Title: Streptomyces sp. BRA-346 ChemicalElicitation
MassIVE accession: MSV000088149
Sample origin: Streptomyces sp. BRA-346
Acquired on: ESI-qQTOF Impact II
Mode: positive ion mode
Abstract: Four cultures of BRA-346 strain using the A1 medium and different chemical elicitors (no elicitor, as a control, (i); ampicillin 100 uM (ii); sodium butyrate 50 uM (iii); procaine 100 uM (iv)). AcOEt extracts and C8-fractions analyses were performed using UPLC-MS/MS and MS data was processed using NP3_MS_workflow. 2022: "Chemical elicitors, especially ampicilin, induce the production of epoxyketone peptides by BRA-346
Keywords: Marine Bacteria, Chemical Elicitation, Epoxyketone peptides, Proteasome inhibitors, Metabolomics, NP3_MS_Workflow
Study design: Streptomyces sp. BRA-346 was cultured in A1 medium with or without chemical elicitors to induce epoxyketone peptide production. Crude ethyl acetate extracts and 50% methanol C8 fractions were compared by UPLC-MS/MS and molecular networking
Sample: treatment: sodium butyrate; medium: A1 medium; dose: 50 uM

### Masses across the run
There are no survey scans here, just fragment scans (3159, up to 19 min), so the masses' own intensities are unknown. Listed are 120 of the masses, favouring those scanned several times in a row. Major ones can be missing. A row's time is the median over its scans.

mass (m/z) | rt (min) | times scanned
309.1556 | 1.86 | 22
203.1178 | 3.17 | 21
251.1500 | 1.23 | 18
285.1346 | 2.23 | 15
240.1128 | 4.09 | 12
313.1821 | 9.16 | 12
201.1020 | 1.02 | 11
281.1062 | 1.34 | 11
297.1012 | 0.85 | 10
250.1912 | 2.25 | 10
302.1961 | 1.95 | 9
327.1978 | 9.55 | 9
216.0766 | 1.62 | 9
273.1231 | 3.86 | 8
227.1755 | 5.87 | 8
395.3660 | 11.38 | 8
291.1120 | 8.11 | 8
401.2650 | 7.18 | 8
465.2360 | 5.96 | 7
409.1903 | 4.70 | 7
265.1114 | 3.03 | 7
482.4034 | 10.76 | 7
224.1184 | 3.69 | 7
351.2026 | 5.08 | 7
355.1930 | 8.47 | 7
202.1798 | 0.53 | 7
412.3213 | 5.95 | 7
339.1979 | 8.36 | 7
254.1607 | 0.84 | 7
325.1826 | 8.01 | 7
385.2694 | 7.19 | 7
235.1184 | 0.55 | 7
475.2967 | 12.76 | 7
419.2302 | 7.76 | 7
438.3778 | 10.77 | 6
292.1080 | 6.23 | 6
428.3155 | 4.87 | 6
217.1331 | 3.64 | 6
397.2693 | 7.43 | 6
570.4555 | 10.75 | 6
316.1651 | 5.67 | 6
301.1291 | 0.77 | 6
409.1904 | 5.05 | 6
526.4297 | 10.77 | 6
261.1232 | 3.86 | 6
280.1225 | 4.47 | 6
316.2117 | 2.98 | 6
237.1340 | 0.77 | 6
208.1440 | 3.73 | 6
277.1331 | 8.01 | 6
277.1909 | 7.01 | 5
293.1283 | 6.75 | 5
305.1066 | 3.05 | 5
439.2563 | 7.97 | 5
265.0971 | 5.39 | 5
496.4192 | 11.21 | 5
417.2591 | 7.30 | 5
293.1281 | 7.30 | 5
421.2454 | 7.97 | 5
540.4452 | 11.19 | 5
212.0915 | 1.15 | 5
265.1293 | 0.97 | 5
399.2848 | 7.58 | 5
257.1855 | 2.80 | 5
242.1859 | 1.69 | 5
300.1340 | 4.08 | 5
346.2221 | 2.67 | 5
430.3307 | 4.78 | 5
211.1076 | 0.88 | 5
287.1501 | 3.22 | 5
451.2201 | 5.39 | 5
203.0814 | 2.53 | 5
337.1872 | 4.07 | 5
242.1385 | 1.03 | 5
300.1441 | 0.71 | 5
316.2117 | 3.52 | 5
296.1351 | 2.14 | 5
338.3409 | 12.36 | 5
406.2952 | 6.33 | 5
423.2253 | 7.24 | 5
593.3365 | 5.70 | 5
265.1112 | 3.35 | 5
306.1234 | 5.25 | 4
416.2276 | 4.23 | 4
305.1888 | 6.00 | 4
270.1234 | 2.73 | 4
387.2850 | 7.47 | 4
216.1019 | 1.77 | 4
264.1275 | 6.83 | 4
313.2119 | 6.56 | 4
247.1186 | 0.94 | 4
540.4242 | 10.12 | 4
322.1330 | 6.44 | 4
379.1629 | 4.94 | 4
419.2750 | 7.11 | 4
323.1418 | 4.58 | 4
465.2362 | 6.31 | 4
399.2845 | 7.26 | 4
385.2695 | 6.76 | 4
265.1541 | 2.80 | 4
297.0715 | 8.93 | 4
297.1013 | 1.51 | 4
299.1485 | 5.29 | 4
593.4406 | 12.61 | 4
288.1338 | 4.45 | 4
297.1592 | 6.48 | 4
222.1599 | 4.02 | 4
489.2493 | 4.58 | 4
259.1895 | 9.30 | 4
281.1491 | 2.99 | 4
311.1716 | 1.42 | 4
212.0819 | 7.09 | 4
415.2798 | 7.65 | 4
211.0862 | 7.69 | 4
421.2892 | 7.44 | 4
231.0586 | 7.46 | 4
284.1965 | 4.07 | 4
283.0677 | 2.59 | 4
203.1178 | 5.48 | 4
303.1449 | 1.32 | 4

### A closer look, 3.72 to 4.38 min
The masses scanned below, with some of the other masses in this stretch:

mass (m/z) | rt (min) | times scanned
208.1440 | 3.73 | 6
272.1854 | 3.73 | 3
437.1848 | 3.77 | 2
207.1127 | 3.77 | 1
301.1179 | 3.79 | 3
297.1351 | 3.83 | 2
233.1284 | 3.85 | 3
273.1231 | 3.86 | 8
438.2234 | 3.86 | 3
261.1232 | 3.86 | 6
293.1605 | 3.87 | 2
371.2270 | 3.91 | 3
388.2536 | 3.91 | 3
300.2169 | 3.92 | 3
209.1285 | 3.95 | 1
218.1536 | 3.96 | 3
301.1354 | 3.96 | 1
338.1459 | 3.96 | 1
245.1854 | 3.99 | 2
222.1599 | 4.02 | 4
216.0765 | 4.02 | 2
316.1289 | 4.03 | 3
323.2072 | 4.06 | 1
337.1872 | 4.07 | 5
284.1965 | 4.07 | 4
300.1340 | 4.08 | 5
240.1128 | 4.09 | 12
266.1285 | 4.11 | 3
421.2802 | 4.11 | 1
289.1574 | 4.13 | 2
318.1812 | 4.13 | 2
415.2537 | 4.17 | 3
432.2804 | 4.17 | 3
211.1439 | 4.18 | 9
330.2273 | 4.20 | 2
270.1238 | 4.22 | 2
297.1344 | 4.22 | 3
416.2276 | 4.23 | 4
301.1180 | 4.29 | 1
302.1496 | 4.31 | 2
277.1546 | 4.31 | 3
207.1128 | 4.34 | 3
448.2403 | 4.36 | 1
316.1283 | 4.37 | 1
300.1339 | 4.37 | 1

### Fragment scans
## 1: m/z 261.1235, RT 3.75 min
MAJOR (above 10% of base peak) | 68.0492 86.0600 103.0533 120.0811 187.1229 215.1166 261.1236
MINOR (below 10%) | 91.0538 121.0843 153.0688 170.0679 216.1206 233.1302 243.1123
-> Tentative: cyclo(-L-Phe-D-6-Hyp) (C14H16N2O3, [M+H]+), O=C1C(Cc2ccccc2)NC(=O)C2(O)CCCN12, or a close isomer. Could also be cyclo(Phe-4-Hyp) (O=C1NC(Cc2ccccc2)C(=O)N2CC(O)CC12). Class: Organic acids and derivatives / Carboxylic acids and derivatives.
Fragment ions:
  m/z 261.1236 C14H17N2O3+ precursor
  m/z 215.1166 C13H15N2O+ (CH2O2 lost)
  m/z 187.1229 C12H15N2+ (C2H2O3 lost)
  m/z 120.0811 C8H10N+
  m/z 103.0533 C8H7+
  m/z 91.0538 C7H7+
  m/z 86.0600 C4H8NO+
  m/z 68.0492 C4H6N+

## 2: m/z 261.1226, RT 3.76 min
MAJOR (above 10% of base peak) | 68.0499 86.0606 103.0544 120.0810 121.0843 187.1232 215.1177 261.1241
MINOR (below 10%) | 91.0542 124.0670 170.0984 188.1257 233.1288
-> Formula C14H16N2O3, ion [M+H]+. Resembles cyclo(-L-Phe-D-6-Hyp) (O=C1C(Cc2ccccc2)NC(=O)C2(O)CCCN12) but not peak for peak; possibly an isomer. The spectrum does not separate it from cyclo(Phe-4-Hyp) (O=C1NC(Cc2ccccc2)C(=O)N2CC(O)CC12). Belongs to Organic acids and derivatives / Carboxylic acids and derivatives.
Fragment ions:
  m/z 261.1241 C14H17N2O3+ precursor
  m/z 215.1177 C13H15N2O+ (CH2O2 lost)
  m/z 187.1232 C12H15N2+ (C2H2O3 lost)
  m/z 120.0810 C8H10N+
  m/z 103.0544 C8H7+
  m/z 91.0542 C7H7+
  m/z 86.0606 C4H8NO+
  m/z 68.0499 C4H6N+

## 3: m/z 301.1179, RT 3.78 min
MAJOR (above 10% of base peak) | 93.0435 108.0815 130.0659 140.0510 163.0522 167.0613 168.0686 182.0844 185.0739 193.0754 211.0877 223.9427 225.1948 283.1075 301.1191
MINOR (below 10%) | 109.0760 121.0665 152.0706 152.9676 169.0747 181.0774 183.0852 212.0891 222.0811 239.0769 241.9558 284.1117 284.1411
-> Composition C16H17N2O4+; not identified further. Estimated probability 0.97.
Structure candidates for C16H16N2O4 [M+H]+, most likely first:
  3,4,5-trihydroxy-1-(9H-pyrido[3,4-b]indol-1-yl)pentan-1-one, O=C(CC(O)C(O)CO)c1nccc2c1[nH]c1ccccc12: 0.10
  3,4,5-trihydroxy-2-(9H-pyrido[3,4-b]indol-1-yl)pentanal, O=CC(c1nccc2c1[nH]c1ccccc12)C(O)C(O)CO: 0.04
  not listed: 0.86
Fragment ions:
  m/z 301.1191 C16H17N2O4+ precursor
  m/z 283.1075 C16H15N2O3+ (H2O lost)
  m/z 193.0754 C13H9N2+
  m/z 182.0844 C12H10N2+•
  m/z 168.0686 C11H8N2+•
  m/z 167.0613 C11H7N2+
  m/z 152.0706 C8H10NO2+
  m/z 130.0659 C9H8N+
  m/z 109.0760 C6H9N2+
  m/z 108.0815 C7H10N+

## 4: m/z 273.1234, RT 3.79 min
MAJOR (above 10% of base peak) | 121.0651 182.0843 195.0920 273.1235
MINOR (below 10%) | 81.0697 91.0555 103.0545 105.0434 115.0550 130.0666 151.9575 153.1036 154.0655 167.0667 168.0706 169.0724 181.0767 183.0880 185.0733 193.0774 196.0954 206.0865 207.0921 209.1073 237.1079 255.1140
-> Likely formula C15H16N2O3 ([M+H]+, ion C15H17N2O3+). Estimated probability 0.96.
Structure candidates for C15H16N2O3 [M+H]+, most likely first:
  4-(9H-Pyrido[3,4-b]indol-1-yl)-1,2,4-butanetriol, OCC(O)CC(O)c1nccc2c1[nH]c1ccccc12: 0.19
  OCC(O)C(O)Cc1nccc2c1[nH]c1ccccc12 (in silico): 0.12
  not listed: 0.69
Fragment ions:
  m/z 273.1235 C15H17N2O3+ precursor
  m/z 255.1140 C15H15N2O2+ (H2O lost)
  m/z 209.1073 C14H13N2+ (CH2O2 + H2O lost)
  m/z 207.0921 C14H11N2+
  m/z 195.0920 C13H11N2+ (C2H6O3 lost)
  m/z 182.0843 C12H10N2+•
  m/z 181.0767 C12H9N2+ (C3H8O3 lost)
  m/z 154.0655 C11H8N+
  m/z 121.0651 C8H9O+
  m/z 115.0550 C9H7+
  m/z 103.0545 C8H7+
  m/z 81.0697 C6H9+

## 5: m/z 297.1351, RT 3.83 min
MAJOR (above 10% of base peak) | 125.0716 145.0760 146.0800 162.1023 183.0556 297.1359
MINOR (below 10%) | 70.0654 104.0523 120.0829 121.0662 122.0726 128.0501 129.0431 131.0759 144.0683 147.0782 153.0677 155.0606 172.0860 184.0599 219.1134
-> [M+H]+ of C16H16N4O2; a weak lead is O=C1NC(Cc2ncnc3ccccc23)C(=O)N2CCCC12 or something close to it. Estimated probability 0.63. Likely class: Carboxylic acids and derivatives.
Fragment ions:
  m/z 297.1359 C16H17N4O2+ precursor
  m/z 183.0556 C11H7N2O+
  m/z 172.0860 C10H10N3+
  m/z 162.1023 C9H12N3+
  m/z 155.0606 C10H7N2+
  m/z 145.0760 C9H9N2+
  m/z 128.0501 C9H6N+
  m/z 125.0716 C6H9N2O+
  m/z 70.0654 C4H8N+

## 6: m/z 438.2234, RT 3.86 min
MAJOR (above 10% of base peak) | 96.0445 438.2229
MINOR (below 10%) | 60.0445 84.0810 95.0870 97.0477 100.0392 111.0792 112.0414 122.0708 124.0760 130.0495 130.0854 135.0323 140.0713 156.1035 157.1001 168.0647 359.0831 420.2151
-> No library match. Tentative formulas, best first: C21H32N3O7+ 0.37. By mass alone: 130.0495 C5H8NO3+, 122.0708 C6H8N3+, 100.0392 C4H6NO2+, 96.0445 C5H6NO+, 84.0810 C5H10N+, 60.0445 C2H6NO+.

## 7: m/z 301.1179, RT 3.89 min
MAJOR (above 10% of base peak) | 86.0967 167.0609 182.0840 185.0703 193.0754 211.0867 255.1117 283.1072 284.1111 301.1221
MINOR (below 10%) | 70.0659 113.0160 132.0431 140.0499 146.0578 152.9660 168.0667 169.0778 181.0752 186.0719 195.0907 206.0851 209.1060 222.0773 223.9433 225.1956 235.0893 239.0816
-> Tentatively 3,4,5-trihydroxy-1-(9H-pyrido[3,4-b]indol-1-yl)pentan-1-one, O=C(CC(O)C(O)CO)c1nccc2c1[nH]c1ccccc12 (C16H16N2O4, [M+H]+). Estimated probability 0.53. Likely class: Harmala alkaloids.
Structure candidates for C16H16N2O4 [M+H]+, most likely first:
  3,4,5-trihydroxy-1-(9H-pyrido[3,4-b]indol-1-yl)pentan-1-one, O=C(CC(O)C(O)CO)c1nccc2c1[nH]c1ccccc12: 0.53
  not listed: 0.47
Fragment ions:
  m/z 283.1072 C16H15N2O3+ (H2O lost)
  m/z 255.1117 C15H15N2O2+ (CH2O2 lost)
  m/z 239.0816 C14H11N2O2+ (C2H6O2 lost)
  m/z 211.0867 C13H11N2O+ (C3H6O3 lost)
  m/z 195.0907 C13H11N2+
  m/z 193.0754 C13H9N2+
  m/z 185.0703 C11H9N2O+
  m/z 182.0840 C12H10N2+•
  m/z 181.0752 C12H9N2+
  m/z 167.0609 C11H7N2+
  m/z 140.0499 C10H6N+
  m/z 70.0659 C4H8N+

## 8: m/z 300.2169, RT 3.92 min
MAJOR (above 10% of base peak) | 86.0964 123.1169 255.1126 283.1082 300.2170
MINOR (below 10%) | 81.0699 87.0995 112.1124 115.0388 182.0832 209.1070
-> Likely formula C16H29NO4 ([M+H]+, ion C16H30NO4+). Estimated probability 0.78.
Structure candidates for C16H29NO4 [M+H]+, most likely first:
  CCN1C(C)(C)CC(OC(=O)CCC(=O)OC)CC1(C)C: 0.31
  CCN1C(C)(C)CC(OC(=O)CCCC(=O)O)CC1(C)C (in silico): 0.10
  not listed: 0.59
Fragment ions:
  m/z 300.2170 C16H30NO4+ precursor
  m/z 123.1169 C9H15+
  m/z 115.0388 C5H7O3+
  m/z 112.1124 C7H14N+
  m/z 86.0964 C5H12N+
  m/z 81.0699 C6H9+

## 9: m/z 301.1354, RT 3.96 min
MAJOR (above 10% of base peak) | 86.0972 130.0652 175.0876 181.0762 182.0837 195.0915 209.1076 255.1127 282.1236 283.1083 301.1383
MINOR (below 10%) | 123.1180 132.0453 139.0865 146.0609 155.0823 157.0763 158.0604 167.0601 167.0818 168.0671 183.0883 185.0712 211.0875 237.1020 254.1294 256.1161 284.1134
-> Likely calcium adduct ion: CaC11H25N4OS+. Estimated probability 0.51.

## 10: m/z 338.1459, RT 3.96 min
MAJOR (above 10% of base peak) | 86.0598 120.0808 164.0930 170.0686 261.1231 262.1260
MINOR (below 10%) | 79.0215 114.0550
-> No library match. Formula: undetermined. By mass alone: 120.0808 C8H10N+, 86.0598 C4H8NO+. Commonly read as 120.0808 (phenylalanine immonium), though other structures fit.

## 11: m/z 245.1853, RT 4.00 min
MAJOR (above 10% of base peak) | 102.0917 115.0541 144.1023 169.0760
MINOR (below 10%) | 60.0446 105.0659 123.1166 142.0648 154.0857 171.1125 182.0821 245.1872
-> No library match. Formula: undetermined. By mass alone: 144.1023 C7H14NO2+, 105.0659 C3H9N2O2+, 102.0917 C5H12NO+, 60.0446 C2H6NO+.

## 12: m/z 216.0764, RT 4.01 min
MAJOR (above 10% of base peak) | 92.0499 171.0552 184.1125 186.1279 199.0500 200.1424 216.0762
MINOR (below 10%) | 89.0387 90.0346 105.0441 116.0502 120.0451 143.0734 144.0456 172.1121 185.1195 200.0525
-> Tentatively 3-(4-oxo-3H-quinazolin-2-yl)prop-2-enamide, NC(=O)C=Cc1nc2ccccc2c(=O)[nH]1 (C11H9N3O2, [M+H]+). Estimated probability 0.52. Likely class: Diazanaphthalenes.
Structure candidates for C11H9N3O2 [M+H]+, most likely first:
  3-(4-oxo-3H-quinazolin-2-yl)prop-2-enamide, NC(=O)C=Cc1nc2ccccc2c(=O)[nH]1: 0.52
  3-(4-oxoquinazolin-3-yl)prop-2-enamide, NC(=O)C=Cn1cnc2ccccc2c1=O: 0.06
  N-[(Z)-2-(4-oxo-3H-quinazolin-2-yl)ethenyl]formamide, O=CNC=Cc1nc2ccccc2c(=O)[nH]1: 0.03
  not listed: 0.39
Fragment ions:
  m/z 216.0762 C11H10N3O2+ precursor
  m/z 199.0500 C11H7N2O2+ (NH3 lost)
  m/z 171.0552 C10H7N2O+ (CH3NO lost)
  m/z 120.0451 C7H6NO+ (C4H4N2O lost)
  m/z 116.0502 C8H6N+
  m/z 92.0499 C6H6N+
  m/z 90.0346 C6H4N+
  m/z 89.0387 C7H5+

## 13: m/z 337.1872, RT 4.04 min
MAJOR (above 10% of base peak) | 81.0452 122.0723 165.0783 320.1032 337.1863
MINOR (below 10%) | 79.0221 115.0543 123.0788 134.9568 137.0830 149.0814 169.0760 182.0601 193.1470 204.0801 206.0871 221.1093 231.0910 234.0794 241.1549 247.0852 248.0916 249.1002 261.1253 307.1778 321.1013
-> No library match. Formula: undetermined. Mass differences fit CH2O to 307.1778. By mass alone: 115.0543 C9H7+, 81.0452 C4H5N2+.

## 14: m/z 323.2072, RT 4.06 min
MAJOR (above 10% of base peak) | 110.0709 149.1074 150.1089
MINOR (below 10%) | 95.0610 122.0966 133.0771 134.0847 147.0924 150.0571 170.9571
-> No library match. Tentative formulas, best first: C16H27N4O3+ 0.47. By mass alone: 149.1074 C9H13N2+, 110.0709 C5H8N3+, 95.0610 C5H7N2+.

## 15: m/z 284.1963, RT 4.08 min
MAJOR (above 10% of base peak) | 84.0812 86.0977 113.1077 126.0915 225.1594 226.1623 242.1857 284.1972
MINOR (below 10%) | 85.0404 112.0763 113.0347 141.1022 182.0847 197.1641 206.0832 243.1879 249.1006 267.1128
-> Likely formula C14H25N3O3 ([M+H]+, ion C14H26N3O3+). Estimated probability 0.71.
Structure candidates for C14H25N3O3 [M+H]+, most likely first:
  CC(=O)NCCCCC1NC(=O)C(CC(C)C)NC1=O (in silico): 0.13
  not listed: 0.87
Fragment ions:
  m/z 284.1972 C14H26N3O3+ precursor
  m/z 242.1857 C12H24N3O2+ (C2H2O lost)
  m/z 225.1594 C12H21N2O2+ (C2H5NO lost)
  m/z 197.1641 C11H21N2O+ (C3H5NO2 lost)
  m/z 141.1022 C7H13N2O+
  m/z 126.0915 C7H12NO+
  m/z 113.1077 C6H13N2+
  m/z 113.0347 C4H5N2O2+
  m/z 112.0763 C6H10NO+
  m/z 85.0404 C3H5N2O+
  m/z 84.0812 C5H10N+

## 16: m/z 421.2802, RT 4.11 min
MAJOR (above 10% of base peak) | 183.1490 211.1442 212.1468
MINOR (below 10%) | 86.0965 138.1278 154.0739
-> Composition C22H37N4O4+; not identified further. Estimated probability 1.00. Likely class: Carboxylic acids and derivatives.
Fragment ions:
  m/z 211.1442 C11H19N2O2+
  m/z 183.1490 C10H19N2O+
  m/z 86.0965 C5H12N+

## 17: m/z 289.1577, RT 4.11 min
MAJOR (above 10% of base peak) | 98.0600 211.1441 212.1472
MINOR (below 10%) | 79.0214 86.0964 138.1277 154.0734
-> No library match. Tentative formulas, best first: C13H25N2O3S+ 0.88. The first would be C13H24N2O3S as [M+H]+. Assuming C13H25N2O3S+: assigned ions: 211.1441 C11H19N2O2+, 98.0600 C5H8NO+, 86.0964 C5H12N+, 79.0214 C2H7OS+.

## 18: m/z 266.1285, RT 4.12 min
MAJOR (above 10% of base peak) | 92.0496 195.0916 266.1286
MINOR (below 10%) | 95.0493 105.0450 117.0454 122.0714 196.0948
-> Tentative composition C16H16N3O+. Estimated probability 0.73.
Fragment ions:
  m/z 266.1286 C16H16N3O+ precursor
  m/z 195.0916 C13H11N2+ (C3H5NO lost)
  m/z 117.0454 C7H5N2+
  m/z 105.0450 C6H5N2+
  m/z 95.0493 C6H7O+
  m/z 92.0496 C6H6N+

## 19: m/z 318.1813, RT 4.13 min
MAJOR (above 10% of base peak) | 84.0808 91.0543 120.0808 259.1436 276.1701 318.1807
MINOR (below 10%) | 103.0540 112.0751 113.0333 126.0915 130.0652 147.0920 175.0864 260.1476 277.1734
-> Likely formula C17H23N3O3 ([M+H]+, ion C17H24N3O3+). Estimated probability 0.92. Likely class: Carboxylic acids and derivatives.
Fragment ions:
  m/z 318.1807 C17H24N3O3+ precursor
  m/z 276.1701 C15H22N3O2+ (C2H2O lost)
  m/z 259.1436 C15H19N2O2+ (C2H5NO lost)
  m/z 175.0864 C10H11N2O+
  m/z 130.0652 C9H8N+
  m/z 126.0915 C7H12NO+
  m/z 120.0808 C8H10N+
  m/z 112.0751 C6H10NO+
  m/z 103.0540 C8H7+
  m/z 91.0543 C7H7+
  m/z 84.0808 C5H10N+

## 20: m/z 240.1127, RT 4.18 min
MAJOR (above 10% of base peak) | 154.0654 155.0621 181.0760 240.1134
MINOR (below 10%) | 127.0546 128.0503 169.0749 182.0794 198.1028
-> Likely formula C14H13N3O ([M+H]+, ion C14H14N3O+). Estimated probability 0.99.
Structure candidates for C14H13N3O [M+H]+, most likely first:
  CC(=O)NCc1nccc2c1[nH]c1ccccc12 (in silico): 0.17
  N-[3-(5-cyano-1H-indol-3-yl)prop-2-enyl]acetamide, CC(=O)NCC=Cc1c[nH]c2ccc(C#N)cc12: 0.04
  not listed: 0.79
Fragment ions:
  m/z 240.1134 C14H14N3O+ precursor
  m/z 198.1028 C12H12N3+ (C2H2O lost)
  m/z 181.0760 C12H9N2+ (C2H5NO lost)
  m/z 154.0654 C11H8N+ (C3H6N2O lost)

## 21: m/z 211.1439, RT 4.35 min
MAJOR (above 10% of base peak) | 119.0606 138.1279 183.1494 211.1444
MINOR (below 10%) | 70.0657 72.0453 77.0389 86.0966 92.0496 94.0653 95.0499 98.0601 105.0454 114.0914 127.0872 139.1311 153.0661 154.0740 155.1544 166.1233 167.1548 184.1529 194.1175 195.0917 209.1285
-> Tentative: Cyclo(proline-leucine) (C11H18N2O2, [M+H]+), CC(C)CC1NC(=O)C2CCCN2C1=O, or a close isomer. Belongs to Carboxylic acids and derivatives.
Fragment ions:
  m/z 211.1444 C11H19N2O2+ precursor
  m/z 194.1175 C11H16NO2+ (NH3 lost)
  m/z 183.1494 C10H19N2O+ (CO lost)
  m/z 167.1548 C10H19N2+ (CO2 lost)
  m/z 155.1544 C9H19N2+ (C2O2 lost)
  m/z 154.0740 C7H10N2O2+•
  m/z 153.0661 C7H9N2O2+ (C4H10 lost)
  m/z 138.1279 C9H16N+ (C2H3NO2 lost)
  m/z 127.0872 C6H11N2O+ (C5H8O lost)
  m/z 114.0914 C6H12NO+ (C5H7NO lost)
  m/z 98.0601 C5H8NO+
  m/z 86.0966 C5H12N+
  m/z 72.0453 C3H6NO+
  m/z 70.0657 C4H8N+

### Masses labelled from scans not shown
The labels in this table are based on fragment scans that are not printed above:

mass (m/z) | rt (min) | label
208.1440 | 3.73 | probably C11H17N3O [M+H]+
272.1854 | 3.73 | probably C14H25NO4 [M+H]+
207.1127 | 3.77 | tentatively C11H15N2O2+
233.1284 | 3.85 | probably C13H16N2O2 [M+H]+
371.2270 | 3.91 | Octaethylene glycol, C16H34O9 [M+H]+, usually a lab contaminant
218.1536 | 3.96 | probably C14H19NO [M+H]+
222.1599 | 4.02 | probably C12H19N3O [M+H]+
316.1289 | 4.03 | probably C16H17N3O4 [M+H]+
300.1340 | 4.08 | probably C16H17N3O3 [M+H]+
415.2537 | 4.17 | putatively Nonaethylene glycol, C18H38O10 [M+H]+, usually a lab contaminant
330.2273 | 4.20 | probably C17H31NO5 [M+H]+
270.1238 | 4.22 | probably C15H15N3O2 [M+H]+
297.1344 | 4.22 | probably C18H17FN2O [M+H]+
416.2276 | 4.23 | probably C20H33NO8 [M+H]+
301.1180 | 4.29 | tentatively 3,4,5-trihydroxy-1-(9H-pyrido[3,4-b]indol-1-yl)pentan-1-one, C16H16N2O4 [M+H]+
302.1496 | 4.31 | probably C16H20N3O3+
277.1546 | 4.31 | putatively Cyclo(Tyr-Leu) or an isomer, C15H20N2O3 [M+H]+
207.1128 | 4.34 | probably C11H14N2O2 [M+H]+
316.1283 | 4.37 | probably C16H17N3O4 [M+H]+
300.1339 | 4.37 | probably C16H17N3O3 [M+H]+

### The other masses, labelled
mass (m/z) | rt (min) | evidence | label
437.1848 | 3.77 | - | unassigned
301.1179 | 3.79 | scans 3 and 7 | tentatively 3,4,5-trihydroxy-1-(9H-pyrido[3,4-b]indol-1-yl)pentan-1-one, C16H16N2O4 [M+H]+
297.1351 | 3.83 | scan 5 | tentatively O=C1NC(Cc2ncnc3ccccc23)C(=O)N2CCCC12 or an isomer, C16H16N4O2 [M+H]+
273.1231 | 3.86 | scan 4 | probably C15H16N2O3 [M+H]+
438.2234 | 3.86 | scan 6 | unassigned
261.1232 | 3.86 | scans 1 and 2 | tentatively cyclo(-L-Phe-D-6-Hyp) or an isomer, C14H16N2O3 [M+H]+
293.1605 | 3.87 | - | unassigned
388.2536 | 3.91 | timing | probably [M+NH4]+ of the molecule that gives 371.2270 (Octaethylene glycol), usually a lab contaminant
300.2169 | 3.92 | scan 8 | probably C16H29NO4 [M+H]+
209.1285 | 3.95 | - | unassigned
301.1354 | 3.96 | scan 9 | probably a calcium adduct ion
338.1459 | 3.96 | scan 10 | unassigned
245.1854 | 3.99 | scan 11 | unassigned
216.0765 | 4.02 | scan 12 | tentatively 3-(4-oxo-3H-quinazolin-2-yl)prop-2-enamide, C11H9N3O2 [M+H]+
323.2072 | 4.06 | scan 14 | unassigned
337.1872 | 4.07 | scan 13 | unassigned
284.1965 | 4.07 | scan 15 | probably C14H25N3O3 [M+H]+
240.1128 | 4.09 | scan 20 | probably C14H13N3O [M+H]+
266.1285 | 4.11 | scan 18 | tentatively C16H16N3O+
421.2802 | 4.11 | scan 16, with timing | probably [2M+H]+ of the molecule that gives 211.1439 (tentatively Cyclo(proline-leucine) or an isomer)
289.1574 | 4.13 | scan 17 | unassigned
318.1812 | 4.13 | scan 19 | probably C17H23N3O3 [M+H]+
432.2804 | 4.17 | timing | probably [M+NH4]+ of the molecule that gives 415.2537 (putatively Nonaethylene glycol), usually a lab contaminant
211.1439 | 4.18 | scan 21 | tentatively Cyclo(proline-leucine) or an isomer, C11H18N2O2 [M+H]+
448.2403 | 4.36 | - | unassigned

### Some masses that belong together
- At 3.91 min, 2 masses probably come from one molecule, Octaethylene glycol (C16H34O9), usually a lab contaminant: 371.2270 [M+H]+ and 388.2536 [M+NH4]+.
- At 4.17 min, 2 masses probably come from one molecule, putatively Nonaethylene glycol (C18H38O10), usually a lab contaminant: 415.2537 [M+H]+ and 432.2804 [M+NH4]+.
- At 4.18 min, 2 masses probably come from one molecule, tentatively Cyclo(proline-leucine) or an isomer (C11H18N2O2): 211.1439 [M+H]+ and 421.2802 [2M+H]+.